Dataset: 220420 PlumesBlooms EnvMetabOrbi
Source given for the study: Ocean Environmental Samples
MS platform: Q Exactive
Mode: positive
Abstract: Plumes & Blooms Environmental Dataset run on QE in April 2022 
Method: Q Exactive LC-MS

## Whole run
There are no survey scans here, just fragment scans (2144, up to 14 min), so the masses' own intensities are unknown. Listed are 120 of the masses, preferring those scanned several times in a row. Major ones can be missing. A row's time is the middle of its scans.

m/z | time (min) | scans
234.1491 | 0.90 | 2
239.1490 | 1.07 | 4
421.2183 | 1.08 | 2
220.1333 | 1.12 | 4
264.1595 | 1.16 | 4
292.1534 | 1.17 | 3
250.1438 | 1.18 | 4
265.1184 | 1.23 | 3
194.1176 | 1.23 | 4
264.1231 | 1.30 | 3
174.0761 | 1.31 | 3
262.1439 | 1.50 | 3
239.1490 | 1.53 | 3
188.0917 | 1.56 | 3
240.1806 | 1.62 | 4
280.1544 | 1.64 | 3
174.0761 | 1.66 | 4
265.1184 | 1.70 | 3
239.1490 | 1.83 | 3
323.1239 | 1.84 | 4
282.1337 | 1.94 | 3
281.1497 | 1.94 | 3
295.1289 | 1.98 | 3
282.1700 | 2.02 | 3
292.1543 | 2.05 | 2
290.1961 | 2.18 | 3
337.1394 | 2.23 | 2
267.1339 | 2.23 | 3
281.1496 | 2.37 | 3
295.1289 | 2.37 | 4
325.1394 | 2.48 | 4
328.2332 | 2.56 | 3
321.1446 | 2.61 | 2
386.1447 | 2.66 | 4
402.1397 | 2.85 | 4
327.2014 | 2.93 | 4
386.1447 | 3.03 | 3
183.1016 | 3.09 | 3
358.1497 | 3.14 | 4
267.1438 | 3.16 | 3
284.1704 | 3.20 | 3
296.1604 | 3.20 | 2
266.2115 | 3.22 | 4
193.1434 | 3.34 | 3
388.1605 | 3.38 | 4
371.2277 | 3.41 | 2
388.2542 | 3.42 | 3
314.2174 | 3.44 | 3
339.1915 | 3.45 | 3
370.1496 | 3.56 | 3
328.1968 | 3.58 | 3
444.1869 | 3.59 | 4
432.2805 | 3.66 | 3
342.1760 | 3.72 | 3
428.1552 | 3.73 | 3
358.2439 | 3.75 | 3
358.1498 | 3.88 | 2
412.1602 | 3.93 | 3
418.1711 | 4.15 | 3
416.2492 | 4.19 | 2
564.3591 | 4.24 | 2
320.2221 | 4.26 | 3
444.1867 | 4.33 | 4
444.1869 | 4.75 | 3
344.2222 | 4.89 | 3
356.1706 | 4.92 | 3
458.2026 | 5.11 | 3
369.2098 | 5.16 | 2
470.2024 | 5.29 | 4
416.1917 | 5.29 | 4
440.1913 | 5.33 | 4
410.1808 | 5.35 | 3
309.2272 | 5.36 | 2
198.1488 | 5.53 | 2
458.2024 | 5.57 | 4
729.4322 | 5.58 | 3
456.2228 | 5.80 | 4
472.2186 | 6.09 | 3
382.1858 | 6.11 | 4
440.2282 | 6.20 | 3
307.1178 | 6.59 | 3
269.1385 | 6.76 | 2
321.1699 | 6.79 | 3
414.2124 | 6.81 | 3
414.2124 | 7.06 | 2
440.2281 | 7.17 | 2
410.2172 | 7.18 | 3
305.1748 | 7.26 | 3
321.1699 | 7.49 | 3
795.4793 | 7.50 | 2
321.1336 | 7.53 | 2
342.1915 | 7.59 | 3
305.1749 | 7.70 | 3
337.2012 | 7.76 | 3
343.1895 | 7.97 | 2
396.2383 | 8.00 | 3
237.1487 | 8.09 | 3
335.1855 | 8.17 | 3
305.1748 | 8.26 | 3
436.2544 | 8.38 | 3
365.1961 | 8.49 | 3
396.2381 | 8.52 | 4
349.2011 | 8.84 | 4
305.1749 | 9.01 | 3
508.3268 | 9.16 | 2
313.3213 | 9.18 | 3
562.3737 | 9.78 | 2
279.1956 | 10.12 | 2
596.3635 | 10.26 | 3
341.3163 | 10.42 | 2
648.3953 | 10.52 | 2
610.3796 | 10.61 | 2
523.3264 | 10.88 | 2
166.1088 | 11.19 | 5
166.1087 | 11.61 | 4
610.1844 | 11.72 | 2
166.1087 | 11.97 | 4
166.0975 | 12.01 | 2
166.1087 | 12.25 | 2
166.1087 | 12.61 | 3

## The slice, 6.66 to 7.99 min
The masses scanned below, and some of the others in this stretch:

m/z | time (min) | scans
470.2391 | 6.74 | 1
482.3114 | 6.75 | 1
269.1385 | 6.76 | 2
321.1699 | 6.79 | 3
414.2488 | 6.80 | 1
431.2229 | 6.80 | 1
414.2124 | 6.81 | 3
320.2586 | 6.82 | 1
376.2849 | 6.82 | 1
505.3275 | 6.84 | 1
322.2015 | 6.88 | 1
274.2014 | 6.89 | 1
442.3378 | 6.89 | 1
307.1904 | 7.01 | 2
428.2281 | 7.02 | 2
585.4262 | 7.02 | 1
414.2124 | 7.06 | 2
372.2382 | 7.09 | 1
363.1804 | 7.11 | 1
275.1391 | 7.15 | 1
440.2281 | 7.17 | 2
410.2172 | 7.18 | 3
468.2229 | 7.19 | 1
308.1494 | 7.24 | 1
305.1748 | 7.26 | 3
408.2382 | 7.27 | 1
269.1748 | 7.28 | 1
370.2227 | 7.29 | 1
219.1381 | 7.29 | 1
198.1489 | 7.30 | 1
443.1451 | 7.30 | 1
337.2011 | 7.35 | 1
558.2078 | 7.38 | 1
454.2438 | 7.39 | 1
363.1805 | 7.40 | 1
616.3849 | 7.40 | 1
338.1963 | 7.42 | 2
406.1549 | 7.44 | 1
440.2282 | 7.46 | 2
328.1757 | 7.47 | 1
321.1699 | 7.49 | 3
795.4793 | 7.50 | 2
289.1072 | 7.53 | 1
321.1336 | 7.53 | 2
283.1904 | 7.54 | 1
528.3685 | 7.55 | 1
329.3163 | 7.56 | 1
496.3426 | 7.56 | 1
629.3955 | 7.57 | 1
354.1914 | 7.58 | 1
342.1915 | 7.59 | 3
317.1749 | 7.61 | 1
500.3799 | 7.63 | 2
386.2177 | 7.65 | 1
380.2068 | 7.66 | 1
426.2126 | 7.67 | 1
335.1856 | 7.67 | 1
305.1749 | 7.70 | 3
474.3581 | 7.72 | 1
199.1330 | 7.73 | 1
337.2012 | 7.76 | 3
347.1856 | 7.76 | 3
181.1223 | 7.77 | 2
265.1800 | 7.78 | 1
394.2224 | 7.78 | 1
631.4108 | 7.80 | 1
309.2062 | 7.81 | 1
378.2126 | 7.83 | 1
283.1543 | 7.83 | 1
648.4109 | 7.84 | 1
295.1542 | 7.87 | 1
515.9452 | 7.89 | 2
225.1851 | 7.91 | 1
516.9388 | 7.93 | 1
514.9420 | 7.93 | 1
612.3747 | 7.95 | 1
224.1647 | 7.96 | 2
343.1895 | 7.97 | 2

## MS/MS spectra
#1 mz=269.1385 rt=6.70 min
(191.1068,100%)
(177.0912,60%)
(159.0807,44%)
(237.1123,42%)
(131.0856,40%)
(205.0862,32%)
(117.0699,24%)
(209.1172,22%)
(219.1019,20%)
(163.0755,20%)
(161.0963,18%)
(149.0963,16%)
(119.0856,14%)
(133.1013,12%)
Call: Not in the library, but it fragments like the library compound (COC(=O)C1=CC(O)C23OOC1CC2(C)CCC3C(C)C) offset by -28.0313 = -C2H4. That gives C14H20O5 ([M+H]+). The formula is firmer than the structure.
Peak assignments:
  m/z 117.0699 C9H9+ (C5H12O5 lost)
  m/z 119.0856 C9H11+ (C5H10O5 lost)
  m/z 131.0856 C10H11+ (C4H10O5 lost)
  m/z 133.1013 C10H13+ (C4H8O5 lost)
  m/z 149.0963 C10H13O+ (C4H8O4 lost)
  m/z 159.0807 C11H11O+
  m/z 163.0755 C10H11O2+ (C4H10O3 lost)
  m/z 177.0912 C11H13O2+ (C3H8O3 lost)
  m/z 191.1068 C12H15O2+ (C2H6O3 lost)
  m/z 205.0862 C12H13O3+
  m/z 219.1019 C13H15O3+
  m/z 237.1123 C13H17O4+ (CH4O lost)

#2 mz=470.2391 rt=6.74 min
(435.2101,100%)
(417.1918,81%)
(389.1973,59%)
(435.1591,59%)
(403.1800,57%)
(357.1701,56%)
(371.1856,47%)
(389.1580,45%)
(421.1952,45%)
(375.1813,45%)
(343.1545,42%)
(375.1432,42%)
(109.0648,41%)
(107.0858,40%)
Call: Ion formula C23H36NO9+; adduct and structure open.
Peak assignments:
  m/z 107.0858 C8H11+
  m/z 109.0648 C7H9O+
  m/z 343.1545 C20H23O5+
  m/z 357.1701 C21H25O5+
  m/z 371.1856 C22H27O5+
  m/z 375.1432 C20H23O7+
  m/z 375.1813 C21H27O6+
  m/z 417.1918 C23H29O7+ (2 H2O + NH3 lost)

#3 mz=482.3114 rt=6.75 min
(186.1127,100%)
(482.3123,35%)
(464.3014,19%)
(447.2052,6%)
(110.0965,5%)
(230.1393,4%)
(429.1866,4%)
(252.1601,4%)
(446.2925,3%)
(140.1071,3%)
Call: Ion formula C26H44NO7+; adduct and structure open.
Peak assignments:
  m/z 110.0965 C7H12N+
  m/z 186.1127 C9H16NO3+
  m/z 230.1393 C11H20NO4+
  m/z 464.3014 C26H42NO6+ (H2O lost)
  m/z 482.3123 C26H44NO7+ precursor

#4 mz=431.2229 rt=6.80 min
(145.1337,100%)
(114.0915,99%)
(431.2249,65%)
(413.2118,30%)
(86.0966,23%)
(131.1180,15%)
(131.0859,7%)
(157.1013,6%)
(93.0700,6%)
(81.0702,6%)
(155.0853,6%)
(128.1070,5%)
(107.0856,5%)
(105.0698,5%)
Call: Mass differences fit H2O to 413.2118. Small ions: 157.1013 C12H13+, 155.0853 C12H11+, 145.1337 C7H17N2O+, 131.1180 C6H15N2O+, 131.0859 C10H11+, 128.1070 C7H14NO+, 114.0915 C6H12NO+, 107.0856 C8H11+, 105.0698 C8H9+, 93.0700 C7H9+, 86.0966 C5H12N+, 81.0702 C6H9+. Possible markers: 86.0966 (leucine or isoleucine immonium). Formula candidates: C22H37Cl2N2O2+, score 0.23; C21H31N6O2S+, score 0.18.

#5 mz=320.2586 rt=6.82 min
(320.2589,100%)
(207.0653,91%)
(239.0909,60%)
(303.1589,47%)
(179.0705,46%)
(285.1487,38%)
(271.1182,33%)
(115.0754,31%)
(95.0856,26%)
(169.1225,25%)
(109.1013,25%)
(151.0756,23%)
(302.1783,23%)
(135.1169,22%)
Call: Best ion formula, uncertain: C20H34NO2+.
Peak assignments:
  m/z 95.0856 C7H11+
  m/z 109.1013 C8H13+
  m/z 115.0754 C6H11O2+
  m/z 135.1169 C10H15+ (C10H19NO2 lost)
  m/z 151.0756 C9H11O2+ (C11H23N lost)
  m/z 169.1225 C10H17O2+ (C10H17N lost)
  m/z 320.2589 C20H34NO2+ precursor

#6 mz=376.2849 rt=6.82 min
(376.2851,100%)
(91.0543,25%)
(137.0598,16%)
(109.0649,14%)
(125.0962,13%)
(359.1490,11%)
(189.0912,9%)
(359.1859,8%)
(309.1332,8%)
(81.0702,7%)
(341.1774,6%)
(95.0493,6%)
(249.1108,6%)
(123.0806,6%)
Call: Best ion formula, uncertain: C23H38NO3+.
Peak assignments:
  m/z 81.0702 C6H9+
  m/z 91.0543 C7H7+
  m/z 95.0493 C6H7O+
  m/z 109.0649 C7H9O+
  m/z 123.0806 C8H11O+
  m/z 125.0962 C8H13O+
  m/z 137.0598 C8H9O2+
  m/z 189.0912 C12H13O2+ (C11H25NO lost)
  m/z 376.2851 C23H38NO3+ precursor

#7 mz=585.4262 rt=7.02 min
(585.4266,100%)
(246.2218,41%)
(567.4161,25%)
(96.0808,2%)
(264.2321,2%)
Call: Ion formula C35H57N2O5+; adduct and structure open.
Peak assignments:
  m/z 96.0808 C6H10N+
  m/z 246.2218 C17H28N+
  m/z 567.4161 C35H55N2O4+ (H2O lost)
  m/z 585.4266 C35H57N2O5+ precursor

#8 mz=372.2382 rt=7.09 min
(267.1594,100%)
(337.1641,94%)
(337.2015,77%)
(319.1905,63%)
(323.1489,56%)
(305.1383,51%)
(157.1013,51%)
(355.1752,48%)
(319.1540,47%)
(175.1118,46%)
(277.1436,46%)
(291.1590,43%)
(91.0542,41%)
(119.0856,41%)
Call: Ion formula C19H34NO6+; adduct and structure open.
Peak assignments:
  m/z 91.0542 C7H7+
  m/z 119.0856 C9H11+
  m/z 157.1013 C12H13+
  m/z 175.1118 C12H15O+
  m/z 267.1594 C15H23O4+ (C4H11NO2 lost)
  m/z 277.1436 C16H21O4+
  m/z 291.1590 C17H23O4+
  m/z 319.1905 C19H27O4+ (2 H2O + NH3 lost)
  m/z 337.2015 C19H29O5+ (H2O + NH3 lost)

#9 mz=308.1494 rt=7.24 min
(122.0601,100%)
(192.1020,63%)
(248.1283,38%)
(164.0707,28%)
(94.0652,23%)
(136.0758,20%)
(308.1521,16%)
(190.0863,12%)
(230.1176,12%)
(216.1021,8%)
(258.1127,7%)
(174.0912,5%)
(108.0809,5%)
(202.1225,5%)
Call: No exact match. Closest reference: a known compound, COC(Cc1ccc(NC(C)=O)cc1)C(=O)O ([M+H]+ 238.1074), shifted by +70.0419 (+C4H6O). Likely C16H21NO5, observed as [M+H]+. Treat the relationship as a lead only.
Peak assignments:
  m/z 94.0652 C6H8N+
  m/z 122.0601 C7H8NO+ (C9H14O4 lost)
  m/z 136.0758 C8H10NO+ (C8H12O4 lost)
  m/z 164.0707 C9H10NO2+ (C7H12O3 lost)
  m/z 192.1020 C11H14NO2+ (C5H8O3 lost)
  m/z 202.1225 C13H16NO+ (C3H6O4 lost)
  m/z 216.1021 C13H14NO2+ (C3H8O3 lost)
  m/z 230.1176 C14H16NO2+ (C2H6O3 lost)
  m/z 248.1283 C14H18NO3+ (C2H4O2 lost)
  m/z 258.1127 C15H16NO3+
  m/z 308.1521 C16H22NO5+ precursor

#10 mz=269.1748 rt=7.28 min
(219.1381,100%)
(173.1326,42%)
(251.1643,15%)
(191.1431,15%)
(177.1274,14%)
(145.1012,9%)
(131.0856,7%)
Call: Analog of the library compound (CC(C(=O)O)=C1CCC2(C)CCC(=O)C(C)C2C1=O); mass difference +4.0313, +H4. Formula C15H24O4, [M+H]+. The formula is firmer than the structure.
Peak assignments:
  m/z 131.0856 C10H11+
  m/z 145.1012 C11H13+
  m/z 173.1326 C13H17+
  m/z 177.1274 C12H17O+ (C3H8O3 lost)
  m/z 191.1431 C13H19O+ (C2H6O3 lost)
  m/z 219.1381 C14H19O2+
  m/z 251.1643 C15H23O3+ (H2O lost)

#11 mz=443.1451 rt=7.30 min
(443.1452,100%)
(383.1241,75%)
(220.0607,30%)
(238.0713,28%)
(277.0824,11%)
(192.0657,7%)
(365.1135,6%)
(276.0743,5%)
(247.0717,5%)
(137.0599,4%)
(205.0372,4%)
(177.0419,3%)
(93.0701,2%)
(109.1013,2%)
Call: Best ion formula, uncertain: C22H23N2O8+.
Peak assignments:
  m/z 137.0599 C8H9O2+
  m/z 192.0657 C10H10NO3+
  m/z 220.0607 C11H10NO4+
  m/z 238.0713 C11H12NO5+
  m/z 247.0717 C12H11N2O4+ (C10H12O4 lost)
  m/z 277.0824 C13H13N2O5+ (C9H10O3 lost)
  m/z 365.1135 C20H17N2O5+ (C2H6O3 lost)
  m/z 383.1241 C20H19N2O6+ (C2H4O2 lost)
  m/z 443.1452 C22H23N2O8+ precursor

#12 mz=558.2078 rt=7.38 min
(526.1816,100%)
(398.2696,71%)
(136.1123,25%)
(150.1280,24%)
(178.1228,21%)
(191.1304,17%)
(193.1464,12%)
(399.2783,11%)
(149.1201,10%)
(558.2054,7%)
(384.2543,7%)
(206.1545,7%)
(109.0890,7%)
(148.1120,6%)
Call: Mass differences fit CH4O to 526.1816. Small ions: 150.1280 C10H16N+, 148.1120 C10H14N+, 136.1123 C9H14N+.

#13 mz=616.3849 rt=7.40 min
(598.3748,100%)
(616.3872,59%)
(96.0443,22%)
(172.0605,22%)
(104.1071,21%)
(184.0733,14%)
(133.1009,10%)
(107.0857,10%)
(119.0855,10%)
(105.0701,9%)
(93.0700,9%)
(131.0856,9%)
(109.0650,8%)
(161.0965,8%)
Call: Ion formula C35H54NO8+; adduct and structure open.
Peak assignments:
  m/z 93.0700 C7H9+
  m/z 96.0443 C5H6NO+
  m/z 104.1071 C5H14NO+
  m/z 105.0701 C8H9+
  m/z 107.0857 C8H11+
  m/z 109.0650 C7H9O+
  m/z 119.0855 C9H11+
  m/z 131.0856 C10H11+
  m/z 133.1009 C10H13+
  m/z 161.0965 C11H13O+
  m/z 172.0605 C7H10NO4+
  m/z 598.3748 C35H52NO7+ (H2O lost)
  m/z 616.3872 C35H54NO8+ precursor

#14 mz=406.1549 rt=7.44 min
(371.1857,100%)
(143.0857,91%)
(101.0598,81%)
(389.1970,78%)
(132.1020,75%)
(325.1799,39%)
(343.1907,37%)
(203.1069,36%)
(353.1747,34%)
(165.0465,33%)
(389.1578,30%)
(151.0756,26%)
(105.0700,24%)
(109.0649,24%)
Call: Small ions: 151.0756 C9H11O2+, 143.0857 C11H11+, 132.1020 C6H14NO2+, 109.0649 C7H9O+, 105.0700 C8H9+, 101.0598 C5H9O2+.

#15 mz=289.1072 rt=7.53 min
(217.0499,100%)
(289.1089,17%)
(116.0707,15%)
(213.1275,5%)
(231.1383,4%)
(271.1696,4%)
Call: Ion formula C16H17O5+; adduct and structure open.
Peak assignments:
  m/z 217.0499 C12H9O4+ (C4H8O lost)
  m/z 289.1089 C16H17O5+ precursor

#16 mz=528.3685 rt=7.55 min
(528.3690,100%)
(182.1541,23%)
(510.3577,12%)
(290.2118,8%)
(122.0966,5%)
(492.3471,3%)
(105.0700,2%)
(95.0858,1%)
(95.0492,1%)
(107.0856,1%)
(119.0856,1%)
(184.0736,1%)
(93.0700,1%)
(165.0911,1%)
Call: Ion formula C32H50NO5+; adduct and structure open.
Peak assignments:
  m/z 93.0700 C7H9+
  m/z 95.0492 C6H7O+
  m/z 95.0858 C7H11+
  m/z 105.0700 C8H9+
  m/z 107.0856 C8H11+
  m/z 119.0856 C9H11+
  m/z 122.0966 C8H12N+
  m/z 165.0911 C10H13O2+
  m/z 182.1541 C11H20NO+
  m/z 290.2118 C18H28NO2+
  m/z 492.3471 C32H46NO3+ (2 H2O lost)
  m/z 510.3577 C32H48NO4+ (H2O lost)
  m/z 528.3690 C32H50NO5+ precursor

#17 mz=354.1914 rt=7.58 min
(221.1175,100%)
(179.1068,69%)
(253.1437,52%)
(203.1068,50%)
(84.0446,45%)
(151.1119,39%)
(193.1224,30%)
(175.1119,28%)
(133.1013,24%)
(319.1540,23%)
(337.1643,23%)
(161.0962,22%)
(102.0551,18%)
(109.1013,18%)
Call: Ion formula C18H28NO6+; adduct and structure open.
Peak assignments:
  m/z 109.1013 C8H13+
  m/z 133.1013 C10H13+
  m/z 151.1119 C10H15O+
  m/z 161.0962 C11H13O+ (C7H15NO5 lost)
  m/z 175.1119 C12H15O+ (C6H13NO5 lost)
  m/z 179.1068 C11H15O2+ (C7H13NO4 lost)
  m/z 193.1224 C12H17O2+ (C6H11NO4 lost)
  m/z 203.1068 C13H15O2+ (C5H13NO4 lost)
  m/z 221.1175 C13H17O3+ (C5H11NO3 lost)
  m/z 253.1437 C14H21O4+ (C4H7NO2 lost)
  m/z 319.1540 C18H23O5+ (H2O + NH3 lost)
  m/z 337.1643 C18H25O6+ (NH3 lost)

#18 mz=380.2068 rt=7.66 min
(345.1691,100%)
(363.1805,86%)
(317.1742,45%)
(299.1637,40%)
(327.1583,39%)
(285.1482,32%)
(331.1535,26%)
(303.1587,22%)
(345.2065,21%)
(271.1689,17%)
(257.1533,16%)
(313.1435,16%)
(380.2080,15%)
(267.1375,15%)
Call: Likely formula C20H26O6 ([M+NH4]+, ion C20H30NO6+).
Peak assignments:
  m/z 257.1533 C17H21O2+ (C3H9NO4 lost)
  m/z 267.1375 C18H19O2+
  m/z 271.1689 C18H23O2+ (C2H7NO4 lost)
  m/z 285.1482 C18H21O3+
  m/z 299.1637 C19H23O3+
  m/z 303.1587 C18H23O4+ (C2H7NO2 lost)
  m/z 313.1435 C19H21O4+
  m/z 317.1742 C19H25O4+ (CH5NO2 lost)
  m/z 327.1583 C20H23O4+ (2 H2O + NH3 lost)
  m/z 331.1535 C19H23O5+
  m/z 345.1691 C20H25O5+ (H2O + NH3 lost)
  m/z 363.1805 C20H27O6+ (NH3 lost)
  m/z 380.2080 C20H30NO6+ precursor

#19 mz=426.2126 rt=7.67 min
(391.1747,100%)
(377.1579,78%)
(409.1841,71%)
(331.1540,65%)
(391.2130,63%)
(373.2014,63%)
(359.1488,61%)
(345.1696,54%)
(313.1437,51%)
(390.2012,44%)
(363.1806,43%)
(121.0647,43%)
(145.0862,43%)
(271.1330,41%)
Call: Likely formula C21H28O8 ([M+NH4]+, ion C21H32NO8+).
Peak assignments:
  m/z 121.0647 C8H9O+
  m/z 145.0862 C7H13O3+
  m/z 313.1437 C19H21O4+
  m/z 331.1540 C19H23O5+
  m/z 345.1696 C20H25O5+
  m/z 359.1488 C20H23O6+
  m/z 363.1806 C20H27O6+ (CH5NO2 lost)
  m/z 391.1747 C21H27O7+ (H2O + NH3 lost)

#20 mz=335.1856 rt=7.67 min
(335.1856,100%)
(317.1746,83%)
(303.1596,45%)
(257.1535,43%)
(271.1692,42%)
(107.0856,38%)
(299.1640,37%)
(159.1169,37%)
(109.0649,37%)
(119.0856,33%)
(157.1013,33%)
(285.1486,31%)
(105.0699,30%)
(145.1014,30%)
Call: Ion formula C19H27O5+; adduct and structure open.
Peak assignments:
  m/z 105.0699 C8H9+
  m/z 107.0856 C8H11+
  m/z 109.0649 C7H9O+
  m/z 119.0856 C9H11+
  m/z 145.1014 C11H13+ (C8H14O5 lost)
  m/z 157.1013 C12H13+ (C7H14O5 lost)
  m/z 159.1169 C12H15+ (C7H12O5 lost)
  m/z 257.1535 C17H21O2+ (C2H6O3 lost)
  m/z 271.1692 C18H23O2+ (CH2O2 + H2O lost)
  m/z 285.1486 C18H21O3+
  m/z 299.1640 C19H23O3+ (2 H2O lost)
  m/z 303.1596 C18H23O4+ (CH4O lost)
  m/z 317.1746 C19H25O4+ (H2O lost)
  m/z 335.1856 C19H27O5+ precursor

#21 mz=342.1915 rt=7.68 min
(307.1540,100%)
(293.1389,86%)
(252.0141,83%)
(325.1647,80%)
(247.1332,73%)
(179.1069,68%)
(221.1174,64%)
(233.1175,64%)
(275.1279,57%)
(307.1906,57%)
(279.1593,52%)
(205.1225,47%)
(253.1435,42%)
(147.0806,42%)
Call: Ion formula C17H28NO6+; adduct and structure open.
Peak assignments:
  m/z 147.0806 C10H11O+ (C7H17NO5 lost)
  m/z 179.1069 C11H15O2+ (C6H13NO4 lost)
  m/z 205.1225 C13H17O2+ (C4H11NO4 lost)
  m/z 221.1174 C13H17O3+ (C4H11NO3 lost)
  m/z 233.1175 C14H17O3+
  m/z 247.1332 C15H19O3+
  m/z 253.1435 C14H21O4+ (C3H7NO2 lost)
  m/z 275.1279 C16H19O4+
  m/z 279.1593 C16H23O4+ (CH5NO2 lost)
  m/z 293.1389 C16H21O5+
  m/z 307.1540 C17H23O5+ (H2O + NH3 lost)
  m/z 325.1647 C17H25O6+ (NH3 lost)

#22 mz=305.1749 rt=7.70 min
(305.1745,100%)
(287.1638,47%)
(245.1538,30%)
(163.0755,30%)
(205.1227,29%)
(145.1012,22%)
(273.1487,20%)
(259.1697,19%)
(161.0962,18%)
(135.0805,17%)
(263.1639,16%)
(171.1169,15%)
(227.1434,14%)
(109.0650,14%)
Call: Ion formula C18H25O4+; adduct and structure open.
Peak assignments:
  m/z 109.0650 C7H9O+ (C11H16O3 lost)
  m/z 135.0805 C9H11O+ (C9H14O3 lost)
  m/z 145.1012 C11H13+ (C7H12O4 lost)
  m/z 161.0962 C11H13O+ (C7H12O3 lost)
  m/z 163.0755 C10H11O2+ (C8H14O2 lost)
  m/z 171.1169 C13H15+ (C5H10O4 lost)
  m/z 205.1227 C13H17O2+ (C5H8O2 lost)
  m/z 227.1434 C16H19O+ (C2H6O3 lost)
  m/z 245.1538 C16H21O2+ (C2H4O2 lost)
  m/z 259.1697 C17H23O2+ (CH2O2 lost)
  m/z 263.1639 C16H23O3+ (C2H2O lost)
  m/z 273.1487 C17H21O3+ (CH4O lost)
  m/z 287.1638 C18H23O3+ (H2O lost)
  m/z 305.1745 C18H25O4+ precursor

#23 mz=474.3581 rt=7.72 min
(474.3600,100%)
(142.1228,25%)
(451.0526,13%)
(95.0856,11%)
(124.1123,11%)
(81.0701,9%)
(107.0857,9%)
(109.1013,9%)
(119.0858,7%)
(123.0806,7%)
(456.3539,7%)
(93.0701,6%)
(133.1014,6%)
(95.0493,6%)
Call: Ion formula C29H48NO4+; adduct and structure open.
Peak assignments:
  m/z 81.0701 C6H9+
  m/z 93.0701 C7H9+
  m/z 95.0493 C6H7O+
  m/z 95.0856 C7H11+
  m/z 107.0857 C8H11+
  m/z 109.1013 C8H13+
  m/z 119.0858 C9H11+
  m/z 123.0806 C8H11O+
  m/z 124.1123 C8H14N+
  m/z 133.1014 C10H13+
  m/z 142.1228 C8H16NO+
  m/z 474.3600 C29H48NO4+ precursor

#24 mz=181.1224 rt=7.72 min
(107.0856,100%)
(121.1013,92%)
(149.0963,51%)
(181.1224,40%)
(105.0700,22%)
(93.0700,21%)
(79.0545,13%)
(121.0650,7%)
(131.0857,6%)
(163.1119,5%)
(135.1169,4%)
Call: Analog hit: Methyl jasmonate | CCC=CCC1C(=O)CCC1CC(=O)OC | [M+H-H2O]+ | delta -26.0157 | -C2H2. Ion formula C11H17O2+.
Peak assignments:
  m/z 79.0545 C6H7+ (C5H10O2 lost)
  m/z 93.0700 C7H9+ (C4H8O2 lost)
  m/z 105.0700 C8H9+ (C3H8O2 lost)
  m/z 107.0856 C8H11+ (C3H6O2 lost)
  m/z 121.1013 C9H13+ (C2H4O2 lost)
  m/z 131.0857 C10H11+
  m/z 149.0963 C10H13O+ (CH4O lost)
  m/z 163.1119 C11H15O+ (H2O lost)
  m/z 181.1224 C11H17O2+ precursor

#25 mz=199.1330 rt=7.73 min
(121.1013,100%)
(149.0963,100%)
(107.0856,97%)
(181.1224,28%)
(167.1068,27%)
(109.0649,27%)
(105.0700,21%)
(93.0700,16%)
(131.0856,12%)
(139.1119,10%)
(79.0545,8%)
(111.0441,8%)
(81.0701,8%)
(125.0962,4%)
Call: Likely formula C11H18O3 ([M+H]+, ion C11H19O3+).
Peak assignments:
  m/z 79.0545 C6H7+ (C5H12O3 lost)
  m/z 81.0701 C6H9+ (C5H10O3 lost)
  m/z 93.0700 C7H9+ (C4H10O3 lost)
  m/z 105.0700 C8H9+
  m/z 107.0856 C8H11+ (C3H8O3 lost)
  m/z 109.0649 C7H9O+ (C4H10O2 lost)
  m/z 111.0441 C6H7O2+ (C5H12O lost)
  m/z 121.1013 C9H13+ (C2H6O3 lost)
  m/z 125.0962 C8H13O+ (C3H6O2 lost)
  m/z 131.0856 C10H11+
  m/z 139.1119 C9H15O+ (C2H4O2 lost)
  m/z 149.0963 C10H13O+
  m/z 167.1068 C10H15O2+ (CH4O lost)
  m/z 181.1224 C11H17O2+ (H2O lost)

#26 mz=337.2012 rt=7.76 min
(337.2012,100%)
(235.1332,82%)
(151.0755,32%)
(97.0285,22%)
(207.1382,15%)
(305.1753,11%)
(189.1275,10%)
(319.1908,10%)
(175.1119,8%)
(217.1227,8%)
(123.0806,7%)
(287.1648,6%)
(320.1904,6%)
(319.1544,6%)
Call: Ion formula C19H29O5+; adduct and structure open.
Peak assignments:
  m/z 97.0285 C5H5O2+
  m/z 123.0806 C8H11O+
  m/z 151.0755 C9H11O2+ (C10H18O3 lost)
  m/z 175.1119 C12H15O+ (C7H14O4 lost)
  m/z 189.1275 C13H17O+ (C6H12O4 lost)
  m/z 207.1382 C13H19O2+ (C6H10O3 lost)
  m/z 217.1227 C14H17O2+ (C5H12O3 lost)
  m/z 235.1332 C14H19O3+ (C5H10O2 lost)
  m/z 287.1648 C18H23O3+
  m/z 305.1753 C18H25O4+ (CH4O lost)
  m/z 319.1908 C19H27O4+ (H2O lost)
  m/z 337.2012 C19H29O5+ precursor

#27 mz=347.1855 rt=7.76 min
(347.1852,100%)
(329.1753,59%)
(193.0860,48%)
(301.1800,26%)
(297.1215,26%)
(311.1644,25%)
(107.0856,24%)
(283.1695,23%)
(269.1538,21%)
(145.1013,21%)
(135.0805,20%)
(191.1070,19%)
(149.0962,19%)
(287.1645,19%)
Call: Ion formula C20H27O5+; adduct and structure open.
Peak assignments:
  m/z 107.0856 C8H11+
  m/z 135.0805 C9H11O+
  m/z 145.1013 C11H13+
  m/z 149.0962 C10H13O+ (C10H14O4 lost)
  m/z 191.1070 C12H15O2+ (C8H12O3 lost)
  m/z 193.0860 C11H13O3+ (C9H14O2 lost)
  m/z 269.1538 C18H21O2+ (C2H6O3 lost)
  m/z 283.1695 C19H23O2+ (CH2O2 + H2O lost)
  m/z 287.1645 C18H23O3+ (C2H4O2 lost)
  m/z 301.1800 C19H25O3+ (CH2O2 lost)
  m/z 311.1644 C20H23O3+ (2 H2O lost)
  m/z 329.1753 C20H25O4+ (H2O lost)
  m/z 347.1852 C20H27O5+ precursor

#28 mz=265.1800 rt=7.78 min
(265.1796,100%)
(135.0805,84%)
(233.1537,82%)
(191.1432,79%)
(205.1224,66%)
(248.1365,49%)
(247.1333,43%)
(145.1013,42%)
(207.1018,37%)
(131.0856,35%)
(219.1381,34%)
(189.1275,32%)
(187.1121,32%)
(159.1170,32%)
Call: Ion formula C16H25O3+; adduct and structure open.
Peak assignments:
  m/z 131.0856 C10H11+ (C6H14O3 lost)
  m/z 135.0805 C9H11O+ (C7H14O2 lost)
  m/z 145.1013 C11H13+ (C5H12O3 lost)
  m/z 159.1170 C12H15+ (C4H10O3 lost)
  m/z 187.1121 C13H15O+
  m/z 189.1275 C13H17O+ (C3H8O2 lost)
  m/z 191.1432 C13H19O+ (C3H6O2 lost)
  m/z 205.1224 C13H17O2+ (C3H8O lost)
  m/z 207.1018 C12H15O3+ (C4H10 lost)
  m/z 219.1381 C14H19O2+ (C2H6O lost)
  m/z 233.1537 C15H21O2+ (CH4O lost)
  m/z 265.1796 C16H25O3+ precursor

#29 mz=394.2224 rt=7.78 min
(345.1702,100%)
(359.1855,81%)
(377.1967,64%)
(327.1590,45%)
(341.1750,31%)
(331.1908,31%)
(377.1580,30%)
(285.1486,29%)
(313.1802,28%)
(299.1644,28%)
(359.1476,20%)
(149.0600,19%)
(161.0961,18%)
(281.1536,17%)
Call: Likely formula C21H28O6 ([M+NH4]+, ion C21H32NO6+).
Peak assignments:
  m/z 149.0600 C9H9O2+
  m/z 161.0961 C11H13O+
  m/z 281.1536 C19H21O2+
  m/z 285.1486 C18H21O3+
  m/z 299.1644 C19H23O3+
  m/z 313.1802 C20H25O3+
  m/z 327.1590 C20H23O4+
  m/z 331.1908 C20H27O4+ (CH5NO2 lost)
  m/z 341.1750 C21H25O4+ (2 H2O + NH3 lost)
  m/z 345.1702 C20H25O5+
  m/z 359.1855 C21H27O5+ (H2O + NH3 lost)
  m/z 377.1967 C21H29O6+ (NH3 lost)

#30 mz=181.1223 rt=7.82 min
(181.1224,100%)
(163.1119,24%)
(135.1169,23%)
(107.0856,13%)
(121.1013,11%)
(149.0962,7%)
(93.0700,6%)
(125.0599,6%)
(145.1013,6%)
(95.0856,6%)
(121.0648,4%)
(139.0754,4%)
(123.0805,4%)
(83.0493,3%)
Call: Appears at about the same time as scan 25, and together they fit one molecule, C11H18O3, as [M+H]+ there and [M+H-H2O]+ here. Without that clue: Neutral formula C11H16O2 ([M+H]+); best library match Dihydroactinidiolide, SMILES CC1(C)CCCC2(C)OC(=O)C=C12. Belongs to Organoheterocyclic compounds > Benzofurans.
Peak assignments:
  m/z 93.0700 C7H9+ (C4H8O2 lost)
  m/z 95.0856 C7H11+ (C4H6O2 lost)
  m/z 107.0856 C8H11+ (C3H6O2 lost)
  m/z 121.0648 C8H9O+ (C3H8O lost)
  m/z 121.1013 C9H13+ (C2H4O2 lost)
  m/z 123.0805 C8H11O+ (C3H6O lost)
  m/z 125.0599 C7H9O2+ (C4H8 lost)
  m/z 135.1169 C10H15+ (CH2O2 lost)
  m/z 139.0754 C8H11O2+ (C3H6 lost)
  m/z 145.1013 C11H13+ (2 H2O lost)
  m/z 163.1119 C11H15O+ (H2O lost)
  m/z 181.1224 C11H17O2+ precursor

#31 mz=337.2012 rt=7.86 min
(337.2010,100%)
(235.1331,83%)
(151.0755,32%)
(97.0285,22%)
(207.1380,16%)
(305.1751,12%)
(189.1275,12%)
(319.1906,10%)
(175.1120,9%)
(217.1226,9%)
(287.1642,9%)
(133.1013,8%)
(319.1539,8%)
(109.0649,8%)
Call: Ion formula C19H29O5+; adduct and structure open.
Peak assignments:
  m/z 97.0285 C5H5O2+
  m/z 109.0649 C7H9O+
  m/z 133.1013 C10H13+
  m/z 151.0755 C9H11O2+ (C10H18O3 lost)
  m/z 175.1120 C12H15O+ (C7H14O4 lost)
  m/z 189.1275 C13H17O+ (C6H12O4 lost)
  m/z 207.1380 C13H19O2+ (C6H10O3 lost)
  m/z 217.1226 C14H17O2+ (C5H12O3 lost)
  m/z 235.1331 C14H19O3+ (C5H10O2 lost)
  m/z 287.1642 C18H23O3+
  m/z 305.1751 C18H25O4+ (CH4O lost)
  m/z 319.1906 C19H27O4+ (H2O lost)
  m/z 337.2010 C19H29O5+ precursor

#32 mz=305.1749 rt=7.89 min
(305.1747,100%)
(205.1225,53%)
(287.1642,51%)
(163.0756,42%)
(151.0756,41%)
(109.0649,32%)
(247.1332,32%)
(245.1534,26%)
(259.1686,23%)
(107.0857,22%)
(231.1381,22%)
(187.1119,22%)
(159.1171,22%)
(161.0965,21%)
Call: Ion formula C18H25O4+; adduct and structure open.
Peak assignments:
  m/z 107.0857 C8H11+ (C10H14O4 lost)
  m/z 109.0649 C7H9O+ (C11H16O3 lost)
  m/z 151.0756 C9H11O2+ (C9H14O2 lost)
  m/z 159.1171 C12H15+ (C6H10O4 lost)
  m/z 161.0965 C11H13O+ (C7H12O3 lost)
  m/z 163.0756 C10H11O2+ (C8H14O2 lost)
  m/z 187.1119 C13H15O+ (C5H10O3 lost)
  m/z 205.1225 C13H17O2+ (C5H8O2 lost)
  m/z 231.1381 C15H19O2+ (C3H6O2 lost)
  m/z 245.1534 C16H21O2+ (C2H4O2 lost)
  m/z 247.1332 C15H19O3+ (C3H6O lost)
  m/z 259.1686 C17H23O2+ (CH2O2 lost)
  m/z 287.1642 C18H23O3+ (H2O lost)
  m/z 305.1747 C18H25O4+ precursor

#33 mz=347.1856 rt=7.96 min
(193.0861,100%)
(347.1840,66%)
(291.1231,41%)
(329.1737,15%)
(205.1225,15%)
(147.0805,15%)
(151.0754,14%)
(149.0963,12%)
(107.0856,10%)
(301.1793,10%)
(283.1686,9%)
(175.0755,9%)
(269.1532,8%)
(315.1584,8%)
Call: Ion formula C20H27O5+; adduct and structure open.
Peak assignments:
  m/z 107.0856 C8H11+
  m/z 147.0805 C10H11O+
  m/z 149.0963 C10H13O+ (C10H14O4 lost)
  m/z 151.0754 C9H11O2+ (C11H16O3 lost)
  m/z 175.0755 C11H11O2+ (C9H16O3 lost)
  m/z 193.0861 C11H13O3+ (C9H14O2 lost)
  m/z 205.1225 C13H17O2+ (C7H10O3 lost)
  m/z 269.1532 C18H21O2+ (C2H6O3 lost)
  m/z 283.1686 C19H23O2+ (CH2O2 + H2O lost)
  m/z 291.1231 C16H19O5+ (C4H8 lost)
  m/z 301.1793 C19H25O3+ (CH2O2 lost)
  m/z 315.1584 C19H23O4+ (CH4O lost)
  m/z 347.1840 C20H27O5+ precursor

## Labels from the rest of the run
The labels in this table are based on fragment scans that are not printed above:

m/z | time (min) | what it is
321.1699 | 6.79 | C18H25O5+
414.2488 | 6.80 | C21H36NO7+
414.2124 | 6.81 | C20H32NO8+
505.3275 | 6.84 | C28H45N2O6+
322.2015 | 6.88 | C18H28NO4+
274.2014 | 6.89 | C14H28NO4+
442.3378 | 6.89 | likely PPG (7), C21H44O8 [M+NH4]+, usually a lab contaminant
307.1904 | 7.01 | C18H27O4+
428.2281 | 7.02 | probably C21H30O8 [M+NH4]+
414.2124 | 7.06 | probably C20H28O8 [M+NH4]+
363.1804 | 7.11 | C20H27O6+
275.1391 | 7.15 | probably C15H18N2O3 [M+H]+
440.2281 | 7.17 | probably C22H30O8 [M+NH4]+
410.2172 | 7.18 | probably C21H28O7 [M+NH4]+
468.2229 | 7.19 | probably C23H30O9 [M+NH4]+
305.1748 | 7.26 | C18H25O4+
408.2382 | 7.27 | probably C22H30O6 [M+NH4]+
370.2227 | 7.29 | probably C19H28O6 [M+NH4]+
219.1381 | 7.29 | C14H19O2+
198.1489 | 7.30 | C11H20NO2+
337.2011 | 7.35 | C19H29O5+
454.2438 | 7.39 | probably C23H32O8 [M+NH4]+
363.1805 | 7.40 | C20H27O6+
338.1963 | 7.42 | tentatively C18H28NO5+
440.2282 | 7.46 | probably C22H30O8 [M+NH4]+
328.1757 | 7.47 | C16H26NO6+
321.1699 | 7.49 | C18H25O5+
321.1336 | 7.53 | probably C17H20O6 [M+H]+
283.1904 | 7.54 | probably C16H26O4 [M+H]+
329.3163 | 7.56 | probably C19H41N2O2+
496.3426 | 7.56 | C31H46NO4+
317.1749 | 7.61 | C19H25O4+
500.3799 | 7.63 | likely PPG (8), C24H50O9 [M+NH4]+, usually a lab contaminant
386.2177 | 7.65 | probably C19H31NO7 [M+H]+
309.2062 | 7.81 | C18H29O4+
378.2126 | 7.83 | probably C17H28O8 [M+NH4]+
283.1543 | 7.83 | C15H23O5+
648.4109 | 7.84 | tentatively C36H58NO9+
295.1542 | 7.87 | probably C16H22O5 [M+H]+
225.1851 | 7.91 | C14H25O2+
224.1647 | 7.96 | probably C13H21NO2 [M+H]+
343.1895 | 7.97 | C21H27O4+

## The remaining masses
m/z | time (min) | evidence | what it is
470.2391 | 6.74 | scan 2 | C23H36NO9+
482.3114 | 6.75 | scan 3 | C26H44NO7+
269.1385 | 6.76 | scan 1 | probably C14H20O5 [M+H]+
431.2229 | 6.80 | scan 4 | unassigned
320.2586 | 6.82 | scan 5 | tentatively C20H34NO2+
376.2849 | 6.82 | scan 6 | tentatively C23H38NO3+
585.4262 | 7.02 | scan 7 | C35H57N2O5+
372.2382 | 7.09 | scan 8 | C19H34NO6+
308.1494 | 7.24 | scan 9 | probably C16H21NO5 [M+H]+
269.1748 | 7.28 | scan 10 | probably C15H24O4 [M+H]+
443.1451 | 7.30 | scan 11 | tentatively C22H23N2O8+
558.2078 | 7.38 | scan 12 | unassigned
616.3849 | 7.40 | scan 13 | C35H54NO8+
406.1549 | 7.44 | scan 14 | unassigned
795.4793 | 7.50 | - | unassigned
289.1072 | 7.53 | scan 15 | C16H17O5+
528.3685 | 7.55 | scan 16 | C32H50NO5+
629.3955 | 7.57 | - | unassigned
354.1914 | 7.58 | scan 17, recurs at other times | C18H28NO6+ (perhaps background, or a peak's tail)
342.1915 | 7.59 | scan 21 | C17H28NO6+
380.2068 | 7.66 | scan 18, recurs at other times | probably C20H26O6 [M+NH4]+ (perhaps background, or a peak's tail)
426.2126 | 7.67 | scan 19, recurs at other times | probably C21H28O8 [M+NH4]+ (perhaps background, or a peak's tail)
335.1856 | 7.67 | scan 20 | C19H27O5+
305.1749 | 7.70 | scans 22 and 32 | C18H25O4+
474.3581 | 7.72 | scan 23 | C29H48NO4+
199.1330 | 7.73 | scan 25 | probably C11H18O3 [M+H]+
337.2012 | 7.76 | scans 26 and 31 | C19H29O5+
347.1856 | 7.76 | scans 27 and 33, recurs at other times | C20H27O5+ (perhaps background, or a peak's tail)
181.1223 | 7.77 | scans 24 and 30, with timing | putatively Dihydroactinidiolide, C11H16O2 [M+H]+, though it may just be [M+H-H2O]+ of the molecule that gives 199.1330 (C11H18O3)
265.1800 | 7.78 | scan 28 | C16H25O3+
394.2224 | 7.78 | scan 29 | probably C21H28O6 [M+NH4]+
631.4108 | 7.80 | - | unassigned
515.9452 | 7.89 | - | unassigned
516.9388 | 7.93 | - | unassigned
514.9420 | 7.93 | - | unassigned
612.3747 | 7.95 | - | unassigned